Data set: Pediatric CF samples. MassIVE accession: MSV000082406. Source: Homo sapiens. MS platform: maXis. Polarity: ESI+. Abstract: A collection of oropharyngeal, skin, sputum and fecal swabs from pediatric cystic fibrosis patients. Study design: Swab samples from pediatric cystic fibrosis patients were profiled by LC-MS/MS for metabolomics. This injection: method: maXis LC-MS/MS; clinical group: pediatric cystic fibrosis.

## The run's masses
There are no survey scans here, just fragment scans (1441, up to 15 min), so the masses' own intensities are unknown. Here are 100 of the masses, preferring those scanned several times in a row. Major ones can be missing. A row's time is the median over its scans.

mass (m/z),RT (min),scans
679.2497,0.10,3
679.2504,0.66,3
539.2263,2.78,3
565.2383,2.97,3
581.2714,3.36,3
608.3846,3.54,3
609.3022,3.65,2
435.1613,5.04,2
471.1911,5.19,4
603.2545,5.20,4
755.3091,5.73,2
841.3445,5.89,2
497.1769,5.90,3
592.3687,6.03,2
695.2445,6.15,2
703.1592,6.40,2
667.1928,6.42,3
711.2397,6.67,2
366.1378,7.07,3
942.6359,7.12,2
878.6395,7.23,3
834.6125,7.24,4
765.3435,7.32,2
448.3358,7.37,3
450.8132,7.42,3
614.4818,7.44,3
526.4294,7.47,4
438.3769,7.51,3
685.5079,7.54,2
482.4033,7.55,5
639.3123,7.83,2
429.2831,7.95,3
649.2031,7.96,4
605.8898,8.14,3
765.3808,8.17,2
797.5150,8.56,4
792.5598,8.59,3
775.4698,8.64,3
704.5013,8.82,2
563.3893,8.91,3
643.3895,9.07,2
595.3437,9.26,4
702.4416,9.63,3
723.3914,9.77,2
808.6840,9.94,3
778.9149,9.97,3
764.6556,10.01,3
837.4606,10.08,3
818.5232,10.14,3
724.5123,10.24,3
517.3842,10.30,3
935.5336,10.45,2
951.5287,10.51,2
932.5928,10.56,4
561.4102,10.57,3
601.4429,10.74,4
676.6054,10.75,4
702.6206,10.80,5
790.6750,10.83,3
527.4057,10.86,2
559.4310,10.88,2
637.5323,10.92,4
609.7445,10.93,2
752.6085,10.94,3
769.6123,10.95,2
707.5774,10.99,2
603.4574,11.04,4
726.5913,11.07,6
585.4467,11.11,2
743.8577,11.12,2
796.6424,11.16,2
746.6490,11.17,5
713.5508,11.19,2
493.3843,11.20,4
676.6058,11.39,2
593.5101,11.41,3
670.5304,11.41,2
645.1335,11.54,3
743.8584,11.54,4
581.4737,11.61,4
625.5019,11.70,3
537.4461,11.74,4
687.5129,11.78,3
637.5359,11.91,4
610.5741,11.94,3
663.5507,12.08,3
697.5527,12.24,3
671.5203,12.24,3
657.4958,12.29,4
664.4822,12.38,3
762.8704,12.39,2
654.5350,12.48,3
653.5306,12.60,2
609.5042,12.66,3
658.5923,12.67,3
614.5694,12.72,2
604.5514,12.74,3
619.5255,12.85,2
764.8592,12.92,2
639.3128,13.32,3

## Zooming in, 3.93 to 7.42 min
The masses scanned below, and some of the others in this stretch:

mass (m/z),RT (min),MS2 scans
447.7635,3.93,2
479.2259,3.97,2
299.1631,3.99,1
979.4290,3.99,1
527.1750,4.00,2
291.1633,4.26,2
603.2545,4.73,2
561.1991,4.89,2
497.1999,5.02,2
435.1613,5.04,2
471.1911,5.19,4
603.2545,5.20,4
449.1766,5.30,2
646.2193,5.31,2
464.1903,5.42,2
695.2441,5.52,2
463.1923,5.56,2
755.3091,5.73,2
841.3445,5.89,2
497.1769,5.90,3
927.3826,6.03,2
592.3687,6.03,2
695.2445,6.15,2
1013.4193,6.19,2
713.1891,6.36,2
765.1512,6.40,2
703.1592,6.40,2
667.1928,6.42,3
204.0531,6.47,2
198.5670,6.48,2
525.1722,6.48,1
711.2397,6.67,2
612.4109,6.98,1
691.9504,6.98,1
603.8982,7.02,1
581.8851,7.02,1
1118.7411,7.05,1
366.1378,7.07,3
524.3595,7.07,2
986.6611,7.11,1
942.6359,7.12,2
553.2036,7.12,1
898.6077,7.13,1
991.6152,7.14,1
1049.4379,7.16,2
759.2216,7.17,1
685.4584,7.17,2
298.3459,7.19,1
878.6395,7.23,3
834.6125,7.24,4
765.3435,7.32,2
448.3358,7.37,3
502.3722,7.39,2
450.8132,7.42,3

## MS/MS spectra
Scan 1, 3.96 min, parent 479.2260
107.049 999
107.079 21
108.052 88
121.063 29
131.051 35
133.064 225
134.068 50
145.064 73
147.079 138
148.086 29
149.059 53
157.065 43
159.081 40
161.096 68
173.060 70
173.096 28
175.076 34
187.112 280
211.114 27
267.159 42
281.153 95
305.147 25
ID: Tentatively OCC1OC(OC(CCc2ccc(O)cc2)CC(O)CCc2ccc(O)cc2)C(O)C(O)C1O or a related isomer (C25H34O9, [M+H]+). (p = 0.59)

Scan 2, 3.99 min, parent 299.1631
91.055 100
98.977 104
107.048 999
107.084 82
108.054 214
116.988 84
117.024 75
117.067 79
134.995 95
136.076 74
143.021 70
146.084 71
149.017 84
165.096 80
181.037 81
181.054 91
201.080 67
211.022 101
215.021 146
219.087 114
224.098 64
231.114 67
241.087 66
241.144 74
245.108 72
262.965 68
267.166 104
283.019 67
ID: Ion formula C19H23O3+; adduct and structure open. (p = 0.99)

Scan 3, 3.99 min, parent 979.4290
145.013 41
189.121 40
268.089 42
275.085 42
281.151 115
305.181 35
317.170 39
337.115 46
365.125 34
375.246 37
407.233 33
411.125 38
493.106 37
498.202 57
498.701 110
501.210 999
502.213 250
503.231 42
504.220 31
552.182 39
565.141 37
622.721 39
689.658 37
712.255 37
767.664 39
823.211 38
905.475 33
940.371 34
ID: Elutes with scan 1, and the two masses fit one molecule, C25H34O9, as [M+H]+ there and [2M+Na]+ here. So this ion is probably C50H68NaO18+.

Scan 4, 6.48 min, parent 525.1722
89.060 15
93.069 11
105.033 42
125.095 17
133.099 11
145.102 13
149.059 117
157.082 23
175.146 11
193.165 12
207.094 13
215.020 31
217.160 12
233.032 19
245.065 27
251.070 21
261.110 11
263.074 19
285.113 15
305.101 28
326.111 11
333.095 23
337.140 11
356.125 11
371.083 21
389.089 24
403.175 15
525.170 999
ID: Ion C26H30NaO10+, likely [M+Na]+ of C26H30O10; structure open. This ion alone may not settle the call. (p = 0.90)

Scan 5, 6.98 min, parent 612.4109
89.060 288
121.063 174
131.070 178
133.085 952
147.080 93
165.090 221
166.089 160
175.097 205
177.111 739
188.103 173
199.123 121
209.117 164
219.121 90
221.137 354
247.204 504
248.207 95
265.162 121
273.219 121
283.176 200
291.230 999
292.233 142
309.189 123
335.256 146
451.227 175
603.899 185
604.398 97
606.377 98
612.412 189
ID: Small ions: 131.070 C6H11O3+, 89.060 C4H9O2+. Often a marker: 89.060 (polyethylene glycol unit); isomers are possible. No confident formula. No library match.

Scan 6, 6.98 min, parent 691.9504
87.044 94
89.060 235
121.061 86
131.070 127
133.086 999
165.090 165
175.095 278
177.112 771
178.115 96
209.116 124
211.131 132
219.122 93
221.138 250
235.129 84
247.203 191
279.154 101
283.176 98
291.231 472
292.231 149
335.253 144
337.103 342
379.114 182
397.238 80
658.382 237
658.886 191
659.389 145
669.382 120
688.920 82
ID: Small ions: 133.086 C6H13O3+, 131.070 C6H11O3+, 89.060 C4H9O2+, 87.044 C4H7O2+. Often a marker: 133.086 (polyethylene glycol unit), 89.060 (polyethylene glycol unit); isomers are possible. No confident formula. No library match.

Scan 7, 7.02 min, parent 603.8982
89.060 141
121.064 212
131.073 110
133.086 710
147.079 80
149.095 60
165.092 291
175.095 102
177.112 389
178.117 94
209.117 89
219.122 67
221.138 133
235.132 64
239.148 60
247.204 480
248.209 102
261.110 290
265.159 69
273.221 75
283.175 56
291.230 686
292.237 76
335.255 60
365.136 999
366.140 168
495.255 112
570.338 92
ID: Small ions: 133.086 C6H13O3+, 121.064 C8H9O+. Often a marker: 133.086 (polyethylene glycol unit); isomers are possible. No confident formula. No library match.

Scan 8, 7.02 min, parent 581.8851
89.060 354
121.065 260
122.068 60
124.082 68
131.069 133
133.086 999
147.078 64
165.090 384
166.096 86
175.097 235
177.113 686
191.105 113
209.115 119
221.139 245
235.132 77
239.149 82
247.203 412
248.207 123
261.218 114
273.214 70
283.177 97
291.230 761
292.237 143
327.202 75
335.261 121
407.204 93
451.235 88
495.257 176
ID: Small ions: 166.096 C8H12N3O+, 133.086 C6H13O3+, 121.065 C8H9O+, 89.060 C4H9O2+. Often a marker: 133.086 (polyethylene glycol unit), 89.060 (polyethylene glycol unit); isomers are possible. No confident formula. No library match.

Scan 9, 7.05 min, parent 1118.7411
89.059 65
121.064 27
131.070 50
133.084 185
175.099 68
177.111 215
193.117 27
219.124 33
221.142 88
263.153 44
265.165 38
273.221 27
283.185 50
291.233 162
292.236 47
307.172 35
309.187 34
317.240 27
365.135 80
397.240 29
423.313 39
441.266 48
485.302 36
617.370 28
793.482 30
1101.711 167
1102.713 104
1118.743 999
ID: Precursor loses NH3 to 1101.711. Small ions: 131.070 C6H11O3+, 89.059 C4H9O2+. Often a marker: 89.059 (polyethylene glycol unit); isomers are possible. No confident formula. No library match.

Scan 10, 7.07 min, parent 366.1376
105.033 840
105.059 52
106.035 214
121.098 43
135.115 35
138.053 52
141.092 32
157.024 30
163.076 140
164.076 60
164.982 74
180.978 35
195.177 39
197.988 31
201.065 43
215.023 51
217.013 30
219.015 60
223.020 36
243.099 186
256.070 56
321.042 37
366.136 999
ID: Ion formula probably C14H24NO10+. Possibly formed in the source. (p = 0.61)

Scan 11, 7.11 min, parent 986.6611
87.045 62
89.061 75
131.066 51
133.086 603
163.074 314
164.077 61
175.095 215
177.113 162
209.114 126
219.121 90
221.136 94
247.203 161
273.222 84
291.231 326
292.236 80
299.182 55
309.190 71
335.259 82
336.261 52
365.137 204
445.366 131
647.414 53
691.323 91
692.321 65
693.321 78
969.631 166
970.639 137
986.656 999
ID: Precursor loses NH3 to 969.631. Ion C49H96NO18+, likely [M+NH4]+ of C49H92O18; structure open. (p = 0.76).
Possible structures for C49H92O18 [M+NH4]+ (probability): 0.32 CCCCCCCCCc1ccc(OCCOCCOCCOCCOCCOCCOCCOCCOCCOCCOCCOCCOCCOCCOCCOCCOCCO)cc1; 0.03 CCCCCC(C)(CC)c1ccc(OCCOCCOCCOCCOCCOCCOCCOCCOCCOCCOCCOCCOCCOCCOCCOCCOCCO)cc1; 0.65 not listed

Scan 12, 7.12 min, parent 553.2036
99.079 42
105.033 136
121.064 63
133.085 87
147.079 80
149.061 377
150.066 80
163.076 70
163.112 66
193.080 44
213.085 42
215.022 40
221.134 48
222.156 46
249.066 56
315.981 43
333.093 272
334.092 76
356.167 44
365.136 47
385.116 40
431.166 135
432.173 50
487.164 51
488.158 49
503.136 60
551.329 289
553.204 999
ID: Ion formula probably C28H34NaO10+. A better scan would help confirm this.

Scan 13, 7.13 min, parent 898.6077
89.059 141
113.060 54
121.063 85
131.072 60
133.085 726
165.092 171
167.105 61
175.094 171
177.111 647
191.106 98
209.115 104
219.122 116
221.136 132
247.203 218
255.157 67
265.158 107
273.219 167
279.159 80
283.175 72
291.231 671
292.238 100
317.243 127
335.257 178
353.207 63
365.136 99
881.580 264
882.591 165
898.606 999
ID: Precursor loses NH3 to 881.580. Tentatively CCCCCCCCCc1ccc(OCCOCCOCCOCCOCCOCCOCCOCCOCCOCCOCCOCCOCCOCCOCCO)cc1 (C45H84O16, [M+NH4]+). A better scan would help confirm this. (p = 0.62).
Possible structures for C45H84O16 [M+NH4]+ (probability): 0.62 CCCCCCCCCc1ccc(OCCOCCOCCOCCOCCOCCOCCOCCOCCOCCOCCOCCOCCOCCOCCO)cc1; 0.38 not listed

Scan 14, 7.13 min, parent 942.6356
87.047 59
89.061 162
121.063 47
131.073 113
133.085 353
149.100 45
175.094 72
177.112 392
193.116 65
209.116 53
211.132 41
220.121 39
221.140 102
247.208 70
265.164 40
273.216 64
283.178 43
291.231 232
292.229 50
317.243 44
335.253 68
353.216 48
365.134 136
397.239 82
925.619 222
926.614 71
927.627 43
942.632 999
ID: Ion formula probably C47H92NO17+. (p = 0.51)

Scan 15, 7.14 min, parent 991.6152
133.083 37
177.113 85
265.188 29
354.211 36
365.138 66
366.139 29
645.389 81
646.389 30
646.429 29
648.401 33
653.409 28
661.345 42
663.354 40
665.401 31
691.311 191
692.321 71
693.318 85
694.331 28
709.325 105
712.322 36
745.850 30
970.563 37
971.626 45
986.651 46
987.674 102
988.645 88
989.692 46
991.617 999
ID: Elutes with scan 11, and together they fit one molecule, C49H92O18, as [M+NH4]+ there and [M+Na]+ here. The ion is then C49H92NaO18+.

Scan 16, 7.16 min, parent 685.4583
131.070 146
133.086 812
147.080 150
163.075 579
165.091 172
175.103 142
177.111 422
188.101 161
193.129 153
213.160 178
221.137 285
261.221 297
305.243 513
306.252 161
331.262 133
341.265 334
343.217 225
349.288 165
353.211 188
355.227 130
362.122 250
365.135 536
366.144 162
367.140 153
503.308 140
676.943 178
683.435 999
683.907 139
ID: Small ions: 133.086 C6H13O3+, 131.070 C6H11O3+. Often a marker: 133.086 (polyethylene glycol unit); isomers are possible. No confident formula. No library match.

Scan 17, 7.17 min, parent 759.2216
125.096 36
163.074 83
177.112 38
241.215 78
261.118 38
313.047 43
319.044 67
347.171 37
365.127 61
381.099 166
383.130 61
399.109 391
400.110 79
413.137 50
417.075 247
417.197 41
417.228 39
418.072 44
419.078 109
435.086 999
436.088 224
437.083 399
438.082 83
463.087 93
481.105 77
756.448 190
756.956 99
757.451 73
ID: No confident formula. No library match.

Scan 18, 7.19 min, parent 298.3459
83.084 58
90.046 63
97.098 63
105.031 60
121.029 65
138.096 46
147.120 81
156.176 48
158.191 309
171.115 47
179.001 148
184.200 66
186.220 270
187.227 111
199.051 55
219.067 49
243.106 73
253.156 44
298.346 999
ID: Ion formula probably C20H44N+.

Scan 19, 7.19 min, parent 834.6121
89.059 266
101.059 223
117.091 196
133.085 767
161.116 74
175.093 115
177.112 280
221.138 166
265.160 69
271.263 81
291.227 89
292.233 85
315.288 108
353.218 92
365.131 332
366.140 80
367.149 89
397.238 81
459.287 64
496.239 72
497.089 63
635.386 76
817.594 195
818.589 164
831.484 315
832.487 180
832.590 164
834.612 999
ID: Ion formula probably C41H88NO15+. A better scan would help confirm this. (p = 0.71).
Possible structures for C41H84O15 [M+NH4]+ (probability): 0.13 CCCCCCCCCCCCCOCCOCCOCCOCCOCCOCCOCCOCCOCCOCCOCCOCCOCCOCCO; 0.87 not listed

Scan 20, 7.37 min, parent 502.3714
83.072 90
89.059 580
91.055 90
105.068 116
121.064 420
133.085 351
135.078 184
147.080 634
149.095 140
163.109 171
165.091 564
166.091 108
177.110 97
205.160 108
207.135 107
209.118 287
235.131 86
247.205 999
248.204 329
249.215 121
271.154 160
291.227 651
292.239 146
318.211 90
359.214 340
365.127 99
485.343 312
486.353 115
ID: Ion C27H52NO7+, likely [M+NH4]+ of C27H48O7; structure open. (p = 0.92).
Possible structures for C27H48O7 [M+NH4]+ (probability): 0.24 CCCCCCC(C)(C)c1ccc(OCCOCCOCCOCCOCCOCCO)cc1; 0.22 CCCCCCCCCc1ccc(OCCOCCOCCOCCOCCOCCO)cc1; 0.04 CCCCCCCCCc1ccccc1OCCOCCOCCOCCOCCOCCO; 0.50 not listed

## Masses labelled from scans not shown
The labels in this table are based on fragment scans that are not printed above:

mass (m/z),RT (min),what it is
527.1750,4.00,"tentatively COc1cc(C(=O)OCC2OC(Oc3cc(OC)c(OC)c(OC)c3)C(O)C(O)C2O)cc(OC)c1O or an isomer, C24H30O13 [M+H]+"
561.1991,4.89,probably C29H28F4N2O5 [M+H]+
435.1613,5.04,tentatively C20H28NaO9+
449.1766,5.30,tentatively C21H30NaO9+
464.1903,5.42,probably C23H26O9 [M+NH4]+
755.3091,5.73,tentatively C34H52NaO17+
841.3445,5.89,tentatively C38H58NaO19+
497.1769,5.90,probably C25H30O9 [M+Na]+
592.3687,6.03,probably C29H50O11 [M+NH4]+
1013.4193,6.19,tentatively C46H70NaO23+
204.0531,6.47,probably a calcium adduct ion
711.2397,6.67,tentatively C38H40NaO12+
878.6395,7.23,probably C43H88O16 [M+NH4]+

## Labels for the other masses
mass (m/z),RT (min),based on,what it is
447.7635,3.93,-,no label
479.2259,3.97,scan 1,"tentatively OCC1OC(OC(CCc2ccc(O)cc2)CC(O)CCc2ccc(O)cc2)C(O)C(O)C1O or an isomer, C25H34O9 [M+H]+"
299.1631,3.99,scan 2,C19H23O3+
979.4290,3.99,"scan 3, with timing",probably [2M+Na]+ of the molecule that gives 479.2259 (C25H34O9)
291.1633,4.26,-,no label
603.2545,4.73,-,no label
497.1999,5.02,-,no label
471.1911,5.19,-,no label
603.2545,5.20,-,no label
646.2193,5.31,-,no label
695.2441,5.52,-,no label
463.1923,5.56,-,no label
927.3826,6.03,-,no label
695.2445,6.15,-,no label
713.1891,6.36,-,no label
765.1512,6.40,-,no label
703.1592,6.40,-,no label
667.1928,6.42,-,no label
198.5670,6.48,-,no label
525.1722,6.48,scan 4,probably C26H30O10 [M+Na]+
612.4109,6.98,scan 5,no label
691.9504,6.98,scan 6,no label
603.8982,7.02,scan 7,no label
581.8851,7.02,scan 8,no label
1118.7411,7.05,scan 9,no label
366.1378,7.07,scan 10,tentatively C14H24NO10+
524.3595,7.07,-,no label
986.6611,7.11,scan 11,probably C49H92O18 [M+NH4]+
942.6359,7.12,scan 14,tentatively C47H92NO17+
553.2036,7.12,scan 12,tentatively C28H34NaO10+
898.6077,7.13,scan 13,"tentatively CCCCCCCCCc1ccc(OCCOCCOCCOCCOCCOCCOCCOCCOCCOCCOCCOCCOCCOCCOCCO)cc1, C45H84O16 [M+NH4]+, usually a lab contaminant"
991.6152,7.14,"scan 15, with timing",probably [M+Na]+ of the molecule that gives 986.6611 (C49H92O18)
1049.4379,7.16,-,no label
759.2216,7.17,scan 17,no label
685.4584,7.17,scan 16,no label
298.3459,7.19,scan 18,tentatively C20H44N+
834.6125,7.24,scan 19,tentatively C41H88NO15+
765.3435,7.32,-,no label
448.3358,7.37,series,"probably an ethoxylated polymer, in a series 44.026 Da apart in neutral mass"
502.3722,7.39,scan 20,probably C27H48O7 [M+NH4]+
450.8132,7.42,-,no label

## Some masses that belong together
- At 3.97 min, 2 masses probably come from one molecule, tentatively OCC1OC(OC(CCc2ccc(O)cc2)CC(O)CCc2ccc(O)cc2)C(O)C(O)C1O or an isomer (C25H34O9): 479.2259 [M+H]+ and 979.4290 [2M+Na]+.
- At 7.11 min, 2 masses probably come from one molecule, C49H92O18: 986.6611 [M+NH4]+ and 991.6152 [M+Na]+.